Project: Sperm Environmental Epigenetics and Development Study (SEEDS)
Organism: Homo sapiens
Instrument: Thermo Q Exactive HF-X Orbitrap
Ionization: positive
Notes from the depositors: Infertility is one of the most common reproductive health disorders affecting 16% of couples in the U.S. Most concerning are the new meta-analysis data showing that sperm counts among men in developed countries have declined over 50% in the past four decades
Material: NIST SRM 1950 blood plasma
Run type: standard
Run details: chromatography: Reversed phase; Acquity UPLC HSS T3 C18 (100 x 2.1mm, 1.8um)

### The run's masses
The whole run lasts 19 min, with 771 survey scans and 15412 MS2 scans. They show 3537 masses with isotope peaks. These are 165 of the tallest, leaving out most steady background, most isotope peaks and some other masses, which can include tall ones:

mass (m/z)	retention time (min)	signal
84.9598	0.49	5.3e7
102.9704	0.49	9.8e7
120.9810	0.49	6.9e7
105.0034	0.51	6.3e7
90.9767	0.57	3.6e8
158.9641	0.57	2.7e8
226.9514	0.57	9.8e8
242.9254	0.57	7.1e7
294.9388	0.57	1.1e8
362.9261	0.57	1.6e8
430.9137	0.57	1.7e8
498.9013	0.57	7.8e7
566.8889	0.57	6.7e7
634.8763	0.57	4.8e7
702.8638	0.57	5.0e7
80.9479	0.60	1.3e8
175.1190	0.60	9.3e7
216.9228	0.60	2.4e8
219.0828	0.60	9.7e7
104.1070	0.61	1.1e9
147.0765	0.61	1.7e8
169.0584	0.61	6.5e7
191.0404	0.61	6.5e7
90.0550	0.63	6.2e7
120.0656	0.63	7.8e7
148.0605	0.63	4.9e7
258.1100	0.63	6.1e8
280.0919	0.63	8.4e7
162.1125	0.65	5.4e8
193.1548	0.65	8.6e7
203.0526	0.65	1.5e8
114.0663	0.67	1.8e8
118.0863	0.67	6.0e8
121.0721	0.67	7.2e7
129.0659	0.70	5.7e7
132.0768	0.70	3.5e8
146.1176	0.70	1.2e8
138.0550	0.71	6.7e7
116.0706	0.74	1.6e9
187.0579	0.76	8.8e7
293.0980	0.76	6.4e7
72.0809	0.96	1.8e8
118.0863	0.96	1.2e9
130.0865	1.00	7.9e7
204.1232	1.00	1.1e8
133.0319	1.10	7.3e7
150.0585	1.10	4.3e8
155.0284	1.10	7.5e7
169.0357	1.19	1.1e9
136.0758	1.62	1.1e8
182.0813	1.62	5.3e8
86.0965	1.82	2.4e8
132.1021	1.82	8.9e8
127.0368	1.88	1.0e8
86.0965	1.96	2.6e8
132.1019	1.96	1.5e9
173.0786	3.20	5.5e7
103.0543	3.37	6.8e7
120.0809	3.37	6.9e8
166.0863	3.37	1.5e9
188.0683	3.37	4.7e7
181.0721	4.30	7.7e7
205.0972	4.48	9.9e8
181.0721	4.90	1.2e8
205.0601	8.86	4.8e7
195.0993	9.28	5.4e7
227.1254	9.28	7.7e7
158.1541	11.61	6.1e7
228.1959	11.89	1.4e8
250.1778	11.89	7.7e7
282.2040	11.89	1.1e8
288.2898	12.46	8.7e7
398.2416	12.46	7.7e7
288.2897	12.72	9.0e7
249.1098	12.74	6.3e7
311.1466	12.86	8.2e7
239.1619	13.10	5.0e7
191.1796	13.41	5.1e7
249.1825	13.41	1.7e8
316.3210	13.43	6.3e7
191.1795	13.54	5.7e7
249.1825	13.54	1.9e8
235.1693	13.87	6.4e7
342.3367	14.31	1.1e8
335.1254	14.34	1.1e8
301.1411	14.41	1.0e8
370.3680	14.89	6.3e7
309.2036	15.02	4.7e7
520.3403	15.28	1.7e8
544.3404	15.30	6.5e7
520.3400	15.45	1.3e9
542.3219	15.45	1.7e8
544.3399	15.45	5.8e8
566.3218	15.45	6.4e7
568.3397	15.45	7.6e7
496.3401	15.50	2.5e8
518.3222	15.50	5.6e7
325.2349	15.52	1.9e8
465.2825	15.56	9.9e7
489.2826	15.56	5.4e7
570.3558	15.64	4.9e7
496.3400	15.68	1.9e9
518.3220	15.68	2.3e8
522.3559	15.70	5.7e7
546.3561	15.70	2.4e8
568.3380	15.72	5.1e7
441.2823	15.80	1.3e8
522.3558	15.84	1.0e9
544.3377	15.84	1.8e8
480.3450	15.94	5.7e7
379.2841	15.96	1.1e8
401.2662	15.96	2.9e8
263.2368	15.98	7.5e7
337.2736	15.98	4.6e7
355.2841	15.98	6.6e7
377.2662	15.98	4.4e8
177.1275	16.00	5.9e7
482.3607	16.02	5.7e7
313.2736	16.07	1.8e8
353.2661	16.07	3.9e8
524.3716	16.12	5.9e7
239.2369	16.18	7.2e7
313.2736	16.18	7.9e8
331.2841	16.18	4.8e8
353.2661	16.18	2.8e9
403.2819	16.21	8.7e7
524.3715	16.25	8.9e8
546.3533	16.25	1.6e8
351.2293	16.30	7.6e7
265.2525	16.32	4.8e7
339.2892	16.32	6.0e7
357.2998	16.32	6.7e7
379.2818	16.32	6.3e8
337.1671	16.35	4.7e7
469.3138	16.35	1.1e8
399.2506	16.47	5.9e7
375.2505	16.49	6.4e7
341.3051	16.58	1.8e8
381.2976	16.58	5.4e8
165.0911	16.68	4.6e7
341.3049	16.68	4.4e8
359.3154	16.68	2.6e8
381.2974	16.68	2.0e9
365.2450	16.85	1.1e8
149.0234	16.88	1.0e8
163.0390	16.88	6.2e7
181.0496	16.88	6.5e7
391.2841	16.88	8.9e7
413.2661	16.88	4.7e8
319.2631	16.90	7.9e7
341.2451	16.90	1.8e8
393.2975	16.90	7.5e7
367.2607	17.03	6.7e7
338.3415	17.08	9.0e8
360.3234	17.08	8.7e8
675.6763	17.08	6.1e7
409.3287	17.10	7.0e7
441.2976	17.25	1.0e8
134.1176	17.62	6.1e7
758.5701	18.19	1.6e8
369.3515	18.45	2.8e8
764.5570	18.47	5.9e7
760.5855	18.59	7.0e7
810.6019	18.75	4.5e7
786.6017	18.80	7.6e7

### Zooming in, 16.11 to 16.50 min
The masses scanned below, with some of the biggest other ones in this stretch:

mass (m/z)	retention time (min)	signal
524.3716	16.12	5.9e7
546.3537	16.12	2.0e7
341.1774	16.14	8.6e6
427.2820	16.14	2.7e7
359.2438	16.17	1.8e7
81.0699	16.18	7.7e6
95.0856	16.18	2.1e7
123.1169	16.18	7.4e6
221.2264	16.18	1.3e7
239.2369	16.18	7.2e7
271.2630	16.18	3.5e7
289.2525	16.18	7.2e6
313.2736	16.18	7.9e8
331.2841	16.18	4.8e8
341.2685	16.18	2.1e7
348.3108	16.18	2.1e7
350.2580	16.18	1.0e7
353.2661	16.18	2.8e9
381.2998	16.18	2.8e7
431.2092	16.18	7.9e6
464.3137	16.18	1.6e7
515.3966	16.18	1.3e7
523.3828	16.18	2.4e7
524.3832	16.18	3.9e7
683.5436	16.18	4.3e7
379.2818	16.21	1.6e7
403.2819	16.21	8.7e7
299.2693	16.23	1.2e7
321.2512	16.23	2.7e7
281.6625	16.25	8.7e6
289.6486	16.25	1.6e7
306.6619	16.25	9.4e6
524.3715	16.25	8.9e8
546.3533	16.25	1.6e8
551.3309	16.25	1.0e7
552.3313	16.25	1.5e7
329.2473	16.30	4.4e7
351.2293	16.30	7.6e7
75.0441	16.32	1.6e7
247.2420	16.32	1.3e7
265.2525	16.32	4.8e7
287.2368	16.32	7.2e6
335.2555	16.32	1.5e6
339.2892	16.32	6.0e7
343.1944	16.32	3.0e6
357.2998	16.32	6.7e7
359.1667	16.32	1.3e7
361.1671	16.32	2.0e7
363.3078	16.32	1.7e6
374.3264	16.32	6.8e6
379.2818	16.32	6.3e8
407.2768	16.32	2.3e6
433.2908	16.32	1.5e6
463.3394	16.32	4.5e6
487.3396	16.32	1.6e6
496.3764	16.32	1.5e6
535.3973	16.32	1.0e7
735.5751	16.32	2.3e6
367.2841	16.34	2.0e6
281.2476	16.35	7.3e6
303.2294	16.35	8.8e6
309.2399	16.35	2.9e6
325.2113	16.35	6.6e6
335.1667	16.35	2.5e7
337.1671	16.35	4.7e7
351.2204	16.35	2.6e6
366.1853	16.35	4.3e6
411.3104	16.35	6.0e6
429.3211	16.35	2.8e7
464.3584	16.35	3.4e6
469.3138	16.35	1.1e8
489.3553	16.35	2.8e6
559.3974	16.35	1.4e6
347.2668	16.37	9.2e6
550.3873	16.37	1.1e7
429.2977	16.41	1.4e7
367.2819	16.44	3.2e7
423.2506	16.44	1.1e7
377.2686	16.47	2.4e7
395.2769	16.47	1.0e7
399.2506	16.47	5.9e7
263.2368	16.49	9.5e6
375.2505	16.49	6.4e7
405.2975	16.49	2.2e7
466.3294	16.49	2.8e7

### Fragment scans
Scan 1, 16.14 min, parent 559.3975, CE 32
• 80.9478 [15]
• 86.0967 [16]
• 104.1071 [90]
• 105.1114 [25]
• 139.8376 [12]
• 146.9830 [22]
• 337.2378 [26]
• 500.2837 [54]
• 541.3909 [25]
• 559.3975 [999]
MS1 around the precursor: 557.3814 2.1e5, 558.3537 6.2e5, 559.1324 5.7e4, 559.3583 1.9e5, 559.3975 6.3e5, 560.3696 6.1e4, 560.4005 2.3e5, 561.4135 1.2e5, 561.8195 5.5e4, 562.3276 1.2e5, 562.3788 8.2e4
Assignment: Small ions: 104.1071 C5H14NO+, 86.0967 C5H12N+. Commonly read as 104.1071 (choline), though other structures fit. No confident formula. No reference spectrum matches.

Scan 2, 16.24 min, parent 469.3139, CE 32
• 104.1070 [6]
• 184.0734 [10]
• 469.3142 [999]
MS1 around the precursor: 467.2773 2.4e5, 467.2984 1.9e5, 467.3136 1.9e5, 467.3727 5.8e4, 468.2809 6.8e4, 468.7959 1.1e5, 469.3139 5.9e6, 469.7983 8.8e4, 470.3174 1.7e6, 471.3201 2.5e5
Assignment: Best ion formula, uncertain: C22H47NO7P+. The selected precursor is its M+1 isotope peak. Confidence 0.70.

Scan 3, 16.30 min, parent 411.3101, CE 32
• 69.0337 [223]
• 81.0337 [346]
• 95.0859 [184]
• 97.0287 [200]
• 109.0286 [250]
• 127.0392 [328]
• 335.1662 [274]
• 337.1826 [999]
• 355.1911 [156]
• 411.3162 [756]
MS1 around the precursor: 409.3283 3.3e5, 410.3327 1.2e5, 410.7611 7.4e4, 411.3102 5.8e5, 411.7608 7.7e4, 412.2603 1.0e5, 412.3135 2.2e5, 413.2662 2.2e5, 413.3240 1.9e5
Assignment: Small ions: 127.0392 C6H7O3+, 109.0286 C6H5O2+, 97.0287 C5H5O2+, 95.0859 C7H11+, 81.0337 C5H5O+, 69.0337 C4H5O+. No confident formula. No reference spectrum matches.

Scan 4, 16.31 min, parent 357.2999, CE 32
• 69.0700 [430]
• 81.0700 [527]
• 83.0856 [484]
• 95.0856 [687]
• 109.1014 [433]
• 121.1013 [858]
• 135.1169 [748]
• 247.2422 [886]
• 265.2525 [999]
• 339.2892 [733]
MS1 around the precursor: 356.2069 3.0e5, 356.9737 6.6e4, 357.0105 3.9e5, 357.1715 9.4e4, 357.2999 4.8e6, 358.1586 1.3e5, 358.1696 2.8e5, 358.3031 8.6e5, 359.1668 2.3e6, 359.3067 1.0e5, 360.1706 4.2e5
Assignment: [M+H]+ of MG 18:1, C21H40O4; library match, given at the level the spectrum supports.
Annotated peaks: 339.2892: C21H39O3+ loss of H2O; 265.2525: C18H33O+ loss of C3H8O3; 247.2422: C18H31+; 135.1169: C10H15+; 121.1013: C9H13+; 109.1014: C8H13+; 95.0856: C7H11+; 83.0856: C6H11+; 81.0700: C6H9+; 69.0700: C5H9+

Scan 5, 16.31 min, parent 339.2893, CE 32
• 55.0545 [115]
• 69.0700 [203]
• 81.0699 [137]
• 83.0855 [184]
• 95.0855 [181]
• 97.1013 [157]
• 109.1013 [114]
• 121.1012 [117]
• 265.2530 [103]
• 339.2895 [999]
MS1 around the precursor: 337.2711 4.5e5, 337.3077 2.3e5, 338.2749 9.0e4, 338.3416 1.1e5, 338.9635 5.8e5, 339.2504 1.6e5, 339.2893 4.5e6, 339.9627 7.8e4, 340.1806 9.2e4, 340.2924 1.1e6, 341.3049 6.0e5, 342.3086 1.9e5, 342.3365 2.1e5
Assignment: Appears at about the same time as scan 4, and the two masses fit one molecule, C21H40O4, as [M+H]+ there and [M+H-H2O]+ here. That would make the ion C21H39O3+.
Annotated peaks: 339.2895: precursor; 265.2530: C18H33O+ loss of C3H6O2; 121.1012: C9H13+; 109.1013: C8H13+; 97.1013: C7H13+; 95.0855: C7H11+; 83.0855: C6H11+; 81.0699: C6H9+; 69.0700: C5H9+; 55.0545: C4H7+

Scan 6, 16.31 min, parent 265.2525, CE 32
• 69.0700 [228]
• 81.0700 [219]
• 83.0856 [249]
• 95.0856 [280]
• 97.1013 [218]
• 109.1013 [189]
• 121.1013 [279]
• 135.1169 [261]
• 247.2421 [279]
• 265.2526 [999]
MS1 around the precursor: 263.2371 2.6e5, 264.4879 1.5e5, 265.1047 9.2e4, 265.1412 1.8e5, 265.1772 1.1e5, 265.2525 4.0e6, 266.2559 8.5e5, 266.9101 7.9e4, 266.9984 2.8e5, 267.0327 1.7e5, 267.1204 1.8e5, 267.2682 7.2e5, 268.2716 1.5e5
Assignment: Elutes with scan 4, whose fragments include this mass, so it may be a piece formed before the scan. From this scan alone: Ion formula C18H33O+; adduct and structure open. Confidence 1.00. Class: Fatty Acyls.
Annotated peaks: 265.2526: precursor; 247.2421: C18H31+ loss of H2O; 135.1169: C10H15+; 121.1013: C9H13+; 109.1013: C8H13+; 97.1013: C7H13+; 95.0856: C7H11+; 83.0856: C6H11+; 81.0700: C6H9+; 69.0700: C5H9+

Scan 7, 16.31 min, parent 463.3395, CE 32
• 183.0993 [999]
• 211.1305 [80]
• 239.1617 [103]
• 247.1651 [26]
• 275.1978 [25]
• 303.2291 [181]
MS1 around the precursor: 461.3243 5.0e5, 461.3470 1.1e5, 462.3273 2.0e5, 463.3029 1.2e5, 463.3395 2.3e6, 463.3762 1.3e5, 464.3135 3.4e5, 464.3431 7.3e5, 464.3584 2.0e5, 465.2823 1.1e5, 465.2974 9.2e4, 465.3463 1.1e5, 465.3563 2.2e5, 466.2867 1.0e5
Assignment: Candidate ion formulas, none certain: C26H48NaO5+ 0.28. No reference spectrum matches.

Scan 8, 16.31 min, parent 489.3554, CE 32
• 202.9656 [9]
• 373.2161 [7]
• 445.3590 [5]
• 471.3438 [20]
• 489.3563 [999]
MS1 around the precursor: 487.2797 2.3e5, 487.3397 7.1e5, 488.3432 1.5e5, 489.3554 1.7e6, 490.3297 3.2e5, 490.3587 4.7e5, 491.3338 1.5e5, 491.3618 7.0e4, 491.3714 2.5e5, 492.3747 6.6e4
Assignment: Best ion formula, uncertain: C28H50NaO5+. A better scan would help confirm this.

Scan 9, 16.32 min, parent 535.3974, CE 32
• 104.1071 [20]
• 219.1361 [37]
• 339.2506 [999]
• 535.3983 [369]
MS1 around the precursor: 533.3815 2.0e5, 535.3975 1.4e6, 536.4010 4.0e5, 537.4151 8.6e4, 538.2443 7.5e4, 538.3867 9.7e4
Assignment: No confident formula. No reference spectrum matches.

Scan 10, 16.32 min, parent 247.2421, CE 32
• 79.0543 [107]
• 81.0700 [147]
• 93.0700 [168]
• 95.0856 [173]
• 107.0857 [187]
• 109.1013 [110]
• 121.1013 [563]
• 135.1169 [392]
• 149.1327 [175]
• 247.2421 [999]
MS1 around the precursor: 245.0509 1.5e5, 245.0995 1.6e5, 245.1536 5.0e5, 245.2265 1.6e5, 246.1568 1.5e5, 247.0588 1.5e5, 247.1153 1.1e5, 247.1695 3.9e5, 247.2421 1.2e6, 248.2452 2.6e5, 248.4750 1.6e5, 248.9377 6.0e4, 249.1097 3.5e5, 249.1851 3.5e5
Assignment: Comes out with scan 4, which has this ion among its fragments, so it may be a piece formed before the scan. Going by this scan only: Ion formula C18H31+; adduct and structure open. Confidence 1.00.
Annotated peaks: 247.2421: precursor; 149.1327: C11H17+ loss of C7H14; 135.1169: C10H15+; 121.1013: C9H13+; 109.1013: C8H13+; 107.0857: C8H11+; 95.0856: C7H11+; 93.0700: C7H9+; 81.0700: C6H9+; 79.0543: C6H7+

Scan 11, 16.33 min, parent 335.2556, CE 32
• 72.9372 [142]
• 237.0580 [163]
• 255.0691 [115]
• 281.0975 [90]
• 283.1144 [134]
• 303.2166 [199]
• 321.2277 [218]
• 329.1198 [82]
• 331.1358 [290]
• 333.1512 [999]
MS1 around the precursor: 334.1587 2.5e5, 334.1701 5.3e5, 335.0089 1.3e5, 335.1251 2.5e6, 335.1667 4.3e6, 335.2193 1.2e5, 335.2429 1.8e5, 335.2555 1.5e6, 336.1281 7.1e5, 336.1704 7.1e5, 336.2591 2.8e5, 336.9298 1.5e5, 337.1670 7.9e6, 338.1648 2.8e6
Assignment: Best ion formula, uncertain: C19H36NaO3+. Another ion of the same compound would help confirm this. The spectrum may be mixed.

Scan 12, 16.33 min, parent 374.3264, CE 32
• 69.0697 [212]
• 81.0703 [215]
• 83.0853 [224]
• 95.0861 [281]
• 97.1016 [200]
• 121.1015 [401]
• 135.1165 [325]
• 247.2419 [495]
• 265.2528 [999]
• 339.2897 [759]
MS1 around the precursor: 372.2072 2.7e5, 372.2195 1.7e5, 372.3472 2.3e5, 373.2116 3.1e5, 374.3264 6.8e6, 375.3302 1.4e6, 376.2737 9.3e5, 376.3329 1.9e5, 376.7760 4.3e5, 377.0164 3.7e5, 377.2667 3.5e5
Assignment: Appears at about the same time as scan 4, and the two masses fit one molecule, C21H40O4, as [M+H]+ there and [M+NH4]+ here. Tentative: MG 18:1 (C21H40O4, [M+NH4]+).
Annotated peaks: 339.2897: C21H39O3+ loss of H2O + NH3; 265.2528: C18H33O+; 247.2419: C18H31+; 135.1165: C10H15+; 121.1015: C9H13+; 97.1016: C7H13+; 95.0861: C7H11+; 83.0853: C6H11+; 81.0703: C6H9+

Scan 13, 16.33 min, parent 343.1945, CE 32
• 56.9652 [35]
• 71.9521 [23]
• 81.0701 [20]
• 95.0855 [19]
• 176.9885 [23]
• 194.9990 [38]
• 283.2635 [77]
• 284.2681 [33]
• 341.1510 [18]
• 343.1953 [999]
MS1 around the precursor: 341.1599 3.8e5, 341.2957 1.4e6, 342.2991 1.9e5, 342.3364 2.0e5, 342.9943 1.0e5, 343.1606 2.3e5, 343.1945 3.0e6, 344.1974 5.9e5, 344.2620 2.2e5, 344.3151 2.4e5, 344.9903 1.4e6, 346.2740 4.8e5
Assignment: Small ions: 95.0855 C7H11+, 81.0701 C6H9+. No confident formula. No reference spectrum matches.

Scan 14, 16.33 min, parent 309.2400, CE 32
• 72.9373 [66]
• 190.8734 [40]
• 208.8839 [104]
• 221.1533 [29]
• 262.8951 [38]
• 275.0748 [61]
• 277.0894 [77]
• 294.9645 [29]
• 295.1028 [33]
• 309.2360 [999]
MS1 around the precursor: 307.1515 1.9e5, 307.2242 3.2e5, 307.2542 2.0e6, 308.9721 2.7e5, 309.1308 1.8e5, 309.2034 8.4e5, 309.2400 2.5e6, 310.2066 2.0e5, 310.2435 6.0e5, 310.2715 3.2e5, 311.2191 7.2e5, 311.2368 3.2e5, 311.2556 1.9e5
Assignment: No confident formula. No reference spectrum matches.

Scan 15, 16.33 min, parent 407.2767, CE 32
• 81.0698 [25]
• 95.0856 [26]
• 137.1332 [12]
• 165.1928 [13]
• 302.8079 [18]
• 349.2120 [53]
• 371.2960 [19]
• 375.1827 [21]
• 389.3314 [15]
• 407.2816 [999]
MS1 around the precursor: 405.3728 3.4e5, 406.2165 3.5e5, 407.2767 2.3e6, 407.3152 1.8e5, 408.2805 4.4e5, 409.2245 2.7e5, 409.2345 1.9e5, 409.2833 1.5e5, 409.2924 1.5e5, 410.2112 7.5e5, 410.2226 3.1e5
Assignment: Small ions: 137.1332 C10H17+, 95.0856 C7H11+, 81.0698 C6H9+. No confident formula. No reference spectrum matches.

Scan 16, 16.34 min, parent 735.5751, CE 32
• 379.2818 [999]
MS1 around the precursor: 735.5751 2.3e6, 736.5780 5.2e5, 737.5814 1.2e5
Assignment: Appears at about the same time as scan 4, and the two masses fit one molecule, C21H40O4, as [M+H]+ there and [2M+Na]+ here. Probably MG 18:1, C21H40O4, as [2M+Na]+. Another ion of the same compound would help confirm this. Confidence 0.89.
Annotated peaks: 379.2818: C21H40NaO4+

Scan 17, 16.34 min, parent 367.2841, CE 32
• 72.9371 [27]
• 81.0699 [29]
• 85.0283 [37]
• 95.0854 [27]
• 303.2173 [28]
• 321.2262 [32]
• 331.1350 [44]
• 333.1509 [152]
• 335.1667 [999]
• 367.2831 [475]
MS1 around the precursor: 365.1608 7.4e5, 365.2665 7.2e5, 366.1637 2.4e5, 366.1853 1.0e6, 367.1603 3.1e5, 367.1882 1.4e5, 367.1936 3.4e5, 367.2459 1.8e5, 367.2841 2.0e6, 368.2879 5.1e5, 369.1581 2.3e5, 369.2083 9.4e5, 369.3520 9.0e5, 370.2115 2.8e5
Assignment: Ion formula C22H39O4+; adduct and structure open. A better scan would help confirm this. Some main peaks are unassigned, so the spectrum may be mixed.

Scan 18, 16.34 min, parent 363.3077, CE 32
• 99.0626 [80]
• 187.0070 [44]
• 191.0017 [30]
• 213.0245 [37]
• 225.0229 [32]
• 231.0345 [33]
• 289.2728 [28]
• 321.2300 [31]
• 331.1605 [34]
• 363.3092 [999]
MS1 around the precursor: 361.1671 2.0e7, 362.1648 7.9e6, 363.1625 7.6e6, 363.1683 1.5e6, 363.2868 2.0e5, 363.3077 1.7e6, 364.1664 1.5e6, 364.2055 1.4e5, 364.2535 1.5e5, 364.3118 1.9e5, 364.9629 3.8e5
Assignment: No confident formula. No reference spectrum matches. The spectrum may be mixed.

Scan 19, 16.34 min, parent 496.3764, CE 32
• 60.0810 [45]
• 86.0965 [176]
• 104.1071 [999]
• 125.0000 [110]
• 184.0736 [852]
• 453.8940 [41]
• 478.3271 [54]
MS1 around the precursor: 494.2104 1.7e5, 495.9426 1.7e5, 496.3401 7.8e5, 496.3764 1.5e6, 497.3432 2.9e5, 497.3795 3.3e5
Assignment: A weak lead: LPC O-17:0, C25H54NO6P, [M+H]+. Confidence 0.57.
Annotated peaks: 184.0736: C5H15NO4P+; 125.0000: C2H6O4P+; 104.1071: C5H14NO+; 86.0965: C5H12N+; 60.0810: C3H10N+

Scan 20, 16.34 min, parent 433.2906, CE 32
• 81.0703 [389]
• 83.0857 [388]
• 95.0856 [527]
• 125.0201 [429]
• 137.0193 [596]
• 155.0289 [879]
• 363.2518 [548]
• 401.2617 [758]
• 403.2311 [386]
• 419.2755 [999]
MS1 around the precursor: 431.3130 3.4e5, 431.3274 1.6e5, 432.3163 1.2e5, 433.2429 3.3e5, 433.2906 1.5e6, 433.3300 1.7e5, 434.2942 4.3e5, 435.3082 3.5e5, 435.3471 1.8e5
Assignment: Small ions: 95.0856 C7H11+, 83.0857 C6H11+, 81.0703 C6H9+. No confident formula. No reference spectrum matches.

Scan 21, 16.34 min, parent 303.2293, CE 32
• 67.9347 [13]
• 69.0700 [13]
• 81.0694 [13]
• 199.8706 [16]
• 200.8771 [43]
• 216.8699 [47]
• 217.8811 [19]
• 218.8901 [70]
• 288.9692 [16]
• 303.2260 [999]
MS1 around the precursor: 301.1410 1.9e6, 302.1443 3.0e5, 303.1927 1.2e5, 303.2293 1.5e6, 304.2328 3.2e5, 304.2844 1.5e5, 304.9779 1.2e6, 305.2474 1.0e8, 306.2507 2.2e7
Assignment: Small ions: 81.0694 C6H9+, 69.0700 C5H9+. No confident formula. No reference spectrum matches.

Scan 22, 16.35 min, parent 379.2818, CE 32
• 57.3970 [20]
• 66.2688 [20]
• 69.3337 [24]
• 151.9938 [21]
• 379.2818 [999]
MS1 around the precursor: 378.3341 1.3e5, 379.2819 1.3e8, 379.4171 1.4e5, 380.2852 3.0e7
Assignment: Elutes with scan 4, and the two masses fit one molecule, C21H40O4, as [M+H]+ there and [M+Na]+ here. The ion is then C21H40NaO4+.

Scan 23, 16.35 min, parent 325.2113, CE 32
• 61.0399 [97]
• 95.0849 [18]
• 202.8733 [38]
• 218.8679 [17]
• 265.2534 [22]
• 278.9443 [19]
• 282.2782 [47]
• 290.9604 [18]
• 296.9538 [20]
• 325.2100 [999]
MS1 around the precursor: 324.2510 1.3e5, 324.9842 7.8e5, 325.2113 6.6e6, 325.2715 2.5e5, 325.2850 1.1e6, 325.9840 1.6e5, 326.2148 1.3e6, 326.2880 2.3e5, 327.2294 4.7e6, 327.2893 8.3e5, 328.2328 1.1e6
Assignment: No confident formula. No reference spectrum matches.

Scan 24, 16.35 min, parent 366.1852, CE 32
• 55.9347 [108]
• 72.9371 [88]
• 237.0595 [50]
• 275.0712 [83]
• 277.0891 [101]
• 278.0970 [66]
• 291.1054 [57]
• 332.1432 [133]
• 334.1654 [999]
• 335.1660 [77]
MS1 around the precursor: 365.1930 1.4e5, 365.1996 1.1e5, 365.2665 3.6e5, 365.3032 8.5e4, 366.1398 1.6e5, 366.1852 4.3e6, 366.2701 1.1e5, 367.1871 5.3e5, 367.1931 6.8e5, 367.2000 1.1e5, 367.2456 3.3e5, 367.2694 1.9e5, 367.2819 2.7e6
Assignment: Probably not a sample metabolite as such: iron adduct ion, FeC14H35N4OCl+. Confidence 0.84.

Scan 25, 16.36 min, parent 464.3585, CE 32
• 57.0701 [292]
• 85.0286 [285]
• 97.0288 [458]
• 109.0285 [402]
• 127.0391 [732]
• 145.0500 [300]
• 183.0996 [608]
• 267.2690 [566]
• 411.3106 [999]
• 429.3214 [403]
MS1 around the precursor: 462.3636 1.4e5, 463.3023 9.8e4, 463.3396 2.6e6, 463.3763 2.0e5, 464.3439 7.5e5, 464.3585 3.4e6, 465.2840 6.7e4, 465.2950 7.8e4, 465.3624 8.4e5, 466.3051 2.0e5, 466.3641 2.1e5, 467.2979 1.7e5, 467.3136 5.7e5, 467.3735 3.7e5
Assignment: C24H50NO7+; most likely C24H46O7 as [M+NH4]+. No structure assigned. Confidence 0.99.
Annotated peaks: 429.3214: C24H45O6+ loss of H2O + NH3; 411.3106: C24H43O5+ loss of 2 H2O + NH3; 267.2690: C18H35O+; 145.0500: C6H9O4+; 127.0391: C6H7O3+; 109.0285: C6H5O2+; 97.0288: C5H5O2+; 85.0286: C4H5O2+; 57.0701: C4H9+

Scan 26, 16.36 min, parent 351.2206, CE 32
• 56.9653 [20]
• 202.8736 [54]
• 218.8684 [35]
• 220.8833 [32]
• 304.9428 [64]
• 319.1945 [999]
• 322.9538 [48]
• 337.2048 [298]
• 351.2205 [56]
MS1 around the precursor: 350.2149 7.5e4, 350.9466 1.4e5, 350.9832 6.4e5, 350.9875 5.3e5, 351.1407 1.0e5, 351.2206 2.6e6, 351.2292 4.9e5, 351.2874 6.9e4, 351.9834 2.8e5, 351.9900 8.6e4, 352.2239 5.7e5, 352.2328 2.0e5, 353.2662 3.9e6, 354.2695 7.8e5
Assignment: Mass differences fit CH4O to 319.1945. Candidate ion formulas, none certain: C17H35O5S+ 0.21. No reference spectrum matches.

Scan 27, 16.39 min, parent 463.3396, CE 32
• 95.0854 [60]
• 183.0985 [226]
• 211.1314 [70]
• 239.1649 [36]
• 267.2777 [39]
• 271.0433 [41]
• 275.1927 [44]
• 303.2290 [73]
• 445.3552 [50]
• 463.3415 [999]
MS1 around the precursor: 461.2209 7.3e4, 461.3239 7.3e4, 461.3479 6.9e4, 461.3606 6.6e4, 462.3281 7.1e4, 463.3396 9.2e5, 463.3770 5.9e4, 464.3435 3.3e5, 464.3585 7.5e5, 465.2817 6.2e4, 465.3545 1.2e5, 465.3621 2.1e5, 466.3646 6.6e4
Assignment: Small ions: 95.0854 C7H11+. No confident formula. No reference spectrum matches.

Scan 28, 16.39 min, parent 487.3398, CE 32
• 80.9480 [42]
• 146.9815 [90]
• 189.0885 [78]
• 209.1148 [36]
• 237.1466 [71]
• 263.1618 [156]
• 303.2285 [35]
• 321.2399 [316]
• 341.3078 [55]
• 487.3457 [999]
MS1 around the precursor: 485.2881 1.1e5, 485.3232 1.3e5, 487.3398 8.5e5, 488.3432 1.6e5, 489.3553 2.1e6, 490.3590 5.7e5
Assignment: Candidate ion formulas, none certain: C28H48NaO5+ 0.09. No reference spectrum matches.

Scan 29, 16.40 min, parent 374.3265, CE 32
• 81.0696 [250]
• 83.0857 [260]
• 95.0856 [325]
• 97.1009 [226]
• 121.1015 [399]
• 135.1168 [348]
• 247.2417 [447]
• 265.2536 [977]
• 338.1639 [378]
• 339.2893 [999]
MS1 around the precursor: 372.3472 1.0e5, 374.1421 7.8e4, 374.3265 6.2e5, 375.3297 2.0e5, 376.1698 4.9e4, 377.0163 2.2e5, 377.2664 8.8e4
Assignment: Comes out with scan 4, and together they fit one molecule, C21H40O4, as [M+H]+ there and [M+NH4]+ here. A weak lead: MG 18:1, C21H40O4, [M+NH4]+. Confidence 0.52.
Annotated peaks: 339.2893: C21H39O3+ loss of H2O + NH3; 265.2536: C18H33O+; 247.2417: C18H31+; 135.1168: C10H15+; 121.1015: C9H13+; 97.1009: C7H13+; 95.0856: C7H11+; 83.0857: C6H11+; 81.0696: C6H9+

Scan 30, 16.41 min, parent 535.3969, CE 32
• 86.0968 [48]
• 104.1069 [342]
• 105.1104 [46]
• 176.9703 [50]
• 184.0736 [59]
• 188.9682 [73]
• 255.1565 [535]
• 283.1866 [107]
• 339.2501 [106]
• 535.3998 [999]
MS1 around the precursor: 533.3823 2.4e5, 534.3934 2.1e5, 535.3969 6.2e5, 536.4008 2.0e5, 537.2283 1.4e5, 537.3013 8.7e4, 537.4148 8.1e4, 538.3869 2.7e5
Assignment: Small ions: 104.1069 C5H14NO+, 86.0968 C5H12N+. Commonly read as 104.1069 (choline), though other structures fit. No confident formula. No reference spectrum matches.

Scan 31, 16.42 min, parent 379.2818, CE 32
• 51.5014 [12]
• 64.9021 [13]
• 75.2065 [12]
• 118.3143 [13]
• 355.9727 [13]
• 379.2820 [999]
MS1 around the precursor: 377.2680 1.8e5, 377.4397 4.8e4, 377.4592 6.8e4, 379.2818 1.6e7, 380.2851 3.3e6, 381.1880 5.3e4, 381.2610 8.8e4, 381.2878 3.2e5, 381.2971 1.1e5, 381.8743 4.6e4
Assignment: Appears at about the same time as scan 4, and together they fit one molecule, C21H40O4, as [M+H]+ there and [M+Na]+ here. So this ion is probably C21H40NaO4+.

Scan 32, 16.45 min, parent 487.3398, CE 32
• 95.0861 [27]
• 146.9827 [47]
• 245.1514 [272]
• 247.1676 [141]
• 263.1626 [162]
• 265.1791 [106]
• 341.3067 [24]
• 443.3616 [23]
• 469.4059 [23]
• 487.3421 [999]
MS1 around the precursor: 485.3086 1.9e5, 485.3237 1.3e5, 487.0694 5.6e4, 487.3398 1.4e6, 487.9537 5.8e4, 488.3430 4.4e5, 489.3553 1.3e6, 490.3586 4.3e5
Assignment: Best ion formula, uncertain: C28H48NaO5+. Confidence 0.53.
Annotated peaks: 487.3421: precursor; 265.1791: C16H25O3+; 263.1626: C14H24NaO3+; 247.1676: C14H24NaO2+; 245.1514: C14H22NaO2+; 95.0861: C7H11+

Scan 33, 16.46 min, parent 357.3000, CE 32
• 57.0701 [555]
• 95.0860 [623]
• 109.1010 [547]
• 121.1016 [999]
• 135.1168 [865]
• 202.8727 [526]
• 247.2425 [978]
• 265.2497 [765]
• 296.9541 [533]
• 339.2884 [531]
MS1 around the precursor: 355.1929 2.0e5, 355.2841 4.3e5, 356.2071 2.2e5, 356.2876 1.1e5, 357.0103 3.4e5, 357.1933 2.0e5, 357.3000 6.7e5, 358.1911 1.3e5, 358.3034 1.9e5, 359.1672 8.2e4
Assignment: Small ions: 135.1168 C10H15+, 121.1016 C9H13+, 109.1010 C8H13+, 95.0860 C7H11+, 57.0701 C4H9+. No confident formula. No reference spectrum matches.

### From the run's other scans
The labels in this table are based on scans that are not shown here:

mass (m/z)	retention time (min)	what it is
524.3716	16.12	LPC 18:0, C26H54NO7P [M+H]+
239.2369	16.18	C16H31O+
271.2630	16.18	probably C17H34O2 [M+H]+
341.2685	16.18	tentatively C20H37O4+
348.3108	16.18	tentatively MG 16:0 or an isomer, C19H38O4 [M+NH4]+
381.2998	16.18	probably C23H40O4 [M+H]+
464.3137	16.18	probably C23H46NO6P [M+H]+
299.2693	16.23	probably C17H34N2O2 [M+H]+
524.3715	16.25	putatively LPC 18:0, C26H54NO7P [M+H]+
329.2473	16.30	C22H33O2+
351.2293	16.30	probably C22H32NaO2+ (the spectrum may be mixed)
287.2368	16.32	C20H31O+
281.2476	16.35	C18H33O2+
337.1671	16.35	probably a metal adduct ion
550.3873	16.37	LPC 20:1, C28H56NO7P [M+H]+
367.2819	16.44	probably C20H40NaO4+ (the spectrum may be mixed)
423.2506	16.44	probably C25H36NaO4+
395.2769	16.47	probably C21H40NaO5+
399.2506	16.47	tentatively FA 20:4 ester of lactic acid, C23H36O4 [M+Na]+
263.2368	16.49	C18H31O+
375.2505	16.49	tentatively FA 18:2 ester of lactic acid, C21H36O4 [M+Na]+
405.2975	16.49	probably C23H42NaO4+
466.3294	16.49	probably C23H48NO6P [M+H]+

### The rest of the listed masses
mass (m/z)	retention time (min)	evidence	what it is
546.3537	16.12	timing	probably [M+Na]+ of the molecule that gives 524.3716 (LPC 18:0)
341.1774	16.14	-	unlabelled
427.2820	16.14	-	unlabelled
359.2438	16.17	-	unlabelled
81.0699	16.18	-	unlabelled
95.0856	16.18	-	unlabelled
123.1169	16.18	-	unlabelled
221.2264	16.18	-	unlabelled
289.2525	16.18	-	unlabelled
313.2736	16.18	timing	probably [M+H-H2O]+ of the molecule that gives 348.3108 (tentatively MG 16:0 or an isomer)
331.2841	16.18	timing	probably [M+H]+ of the molecule that gives 348.3108 (tentatively MG 16:0 or an isomer)
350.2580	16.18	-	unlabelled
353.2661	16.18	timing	probably [M+Na]+ of the molecule that gives 348.3108 (tentatively MG 16:0 or an isomer)
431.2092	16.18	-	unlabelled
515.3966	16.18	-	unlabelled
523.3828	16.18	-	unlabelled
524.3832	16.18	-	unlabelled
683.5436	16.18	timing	probably [2M+Na]+ of the molecule that gives 348.3108 (tentatively MG 16:0 or an isomer)
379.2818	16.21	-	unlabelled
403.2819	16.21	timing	probably [M+Na]+ of the molecule that gives 381.2998 (C23H40O4)
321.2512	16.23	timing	probably [M+Na]+ of the molecule that gives 299.2693 (C17H34N2O2)
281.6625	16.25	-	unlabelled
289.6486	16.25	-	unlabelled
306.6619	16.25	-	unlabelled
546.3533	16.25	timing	probably [M+Na]+ of the molecule that gives 524.3715 (putatively LPC 18:0)
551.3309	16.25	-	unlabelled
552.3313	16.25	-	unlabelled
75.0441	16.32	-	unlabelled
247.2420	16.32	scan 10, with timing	C18H31+, probably an in-source fragment of the molecule that gives 357.2998 (putatively MG 18:1)
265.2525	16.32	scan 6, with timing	C18H33O+, probably an in-source fragment of the molecule that gives 357.2998 (putatively MG 18:1)
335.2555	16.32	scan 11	tentatively C19H36NaO3+ (the spectrum may be mixed)
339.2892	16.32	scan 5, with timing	probably [M+H-H2O]+ of the molecule that gives 357.2998 (putatively MG 18:1)
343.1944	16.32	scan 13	unlabelled
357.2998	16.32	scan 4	putatively MG 18:1, C21H40O4 [M+H]+
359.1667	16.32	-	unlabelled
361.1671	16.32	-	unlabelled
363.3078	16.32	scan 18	unlabelled
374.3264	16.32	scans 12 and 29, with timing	probably [M+NH4]+ of the molecule that gives 357.2998 (putatively MG 18:1)
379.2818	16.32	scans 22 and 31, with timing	probably [M+Na]+ of the molecule that gives 357.2998 (putatively MG 18:1)
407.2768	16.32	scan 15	unlabelled
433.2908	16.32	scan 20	unlabelled
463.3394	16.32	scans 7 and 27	unlabelled
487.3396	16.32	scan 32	tentatively C28H48NaO5+
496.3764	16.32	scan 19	tentatively LPC O-17:0, C25H54NO6P [M+H]+
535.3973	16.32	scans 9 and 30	unlabelled
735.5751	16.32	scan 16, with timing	probably [2M+Na]+ of the molecule that gives 357.2998 (putatively MG 18:1)
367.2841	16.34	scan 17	probably C22H39O4+ (the spectrum may be mixed)
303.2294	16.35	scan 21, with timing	probably [M+Na]+ of the molecule that gives 281.2476 (C18H32O2)
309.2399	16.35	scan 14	unlabelled
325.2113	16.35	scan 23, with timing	probably [M+2Na-H]+ of the molecule that gives 281.2476 (C18H32O2)
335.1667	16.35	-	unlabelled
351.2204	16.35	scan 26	unlabelled
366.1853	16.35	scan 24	probably an iron adduct ion
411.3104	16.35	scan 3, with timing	probably [M+H-2H2O]+ of the molecule that gives 464.3584 (C24H46O7)
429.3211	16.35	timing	probably [M+H-H2O]+ of the molecule that gives 464.3584 (C24H46O7)
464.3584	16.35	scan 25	probably C24H46O7 [M+NH4]+
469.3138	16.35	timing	probably [M+Na]+ of the molecule that gives 464.3584 (C24H46O7)
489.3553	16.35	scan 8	tentatively C28H50NaO5+
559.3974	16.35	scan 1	unlabelled
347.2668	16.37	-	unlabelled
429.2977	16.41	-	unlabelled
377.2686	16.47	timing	probably [M+H]+ of the molecule that gives 399.2506 (tentatively FA 20:4 ester of lactic acid)

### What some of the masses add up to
- At 16.12 min, 2 masses probably come from one molecule, LPC 18:0 (C26H54NO7P): 524.3716 [M+H]+ and 546.3537 [M+Na]+.
- At 16.18 min, 5 masses probably come from one molecule, tentatively MG 16:0 or an isomer (C19H38O4): 348.3108 [M+NH4]+, 331.2841 [M+H]+, 353.2661 [M+Na]+, 313.2736 [M+H-H2O]+ and 683.5436 [2M+Na]+.
- At 16.18 min, 2 masses probably come from one molecule, C23H40O4: 381.2998 [M+H]+ and 403.2819 [M+Na]+.
- At 16.23 min, 2 masses probably come from one molecule, C17H34N2O2: 299.2693 [M+H]+ and 321.2512 [M+Na]+.
- At 16.25 min, 2 masses probably come from one molecule, putatively LPC 18:0 (C26H54NO7P): 524.3715 [M+H]+ and 546.3533 [M+Na]+.
- At 16.32 min, 7 masses probably come from one molecule, putatively MG 18:1 (C21H40O4): 357.2998 [M+H]+, 379.2818 [M+Na]+, 374.3264 [M+NH4]+, 339.2892 [M+H-H2O]+, 735.5751 [2M+Na]+, 247.2420 fragment and 265.2525 fragment.
- At 16.35 min, 4 masses probably come from one molecule, C24H46O7: 464.3584 [M+NH4]+, 469.3138 [M+Na]+, 429.3211 [M+H-H2O]+ and 411.3104 [M+H-2H2O]+.
- At 16.35 min, 3 masses probably come from one molecule, C18H32O2: 281.2476 [M+H]+, 303.2294 [M+Na]+ and 325.2113 [M+2Na-H]+.
- At 16.47 min, 2 masses probably come from one molecule, tentatively FA 20:4 ester of lactic acid (C23H36O4): 399.2506 [M+Na]+ and 377.2686 [M+H]+.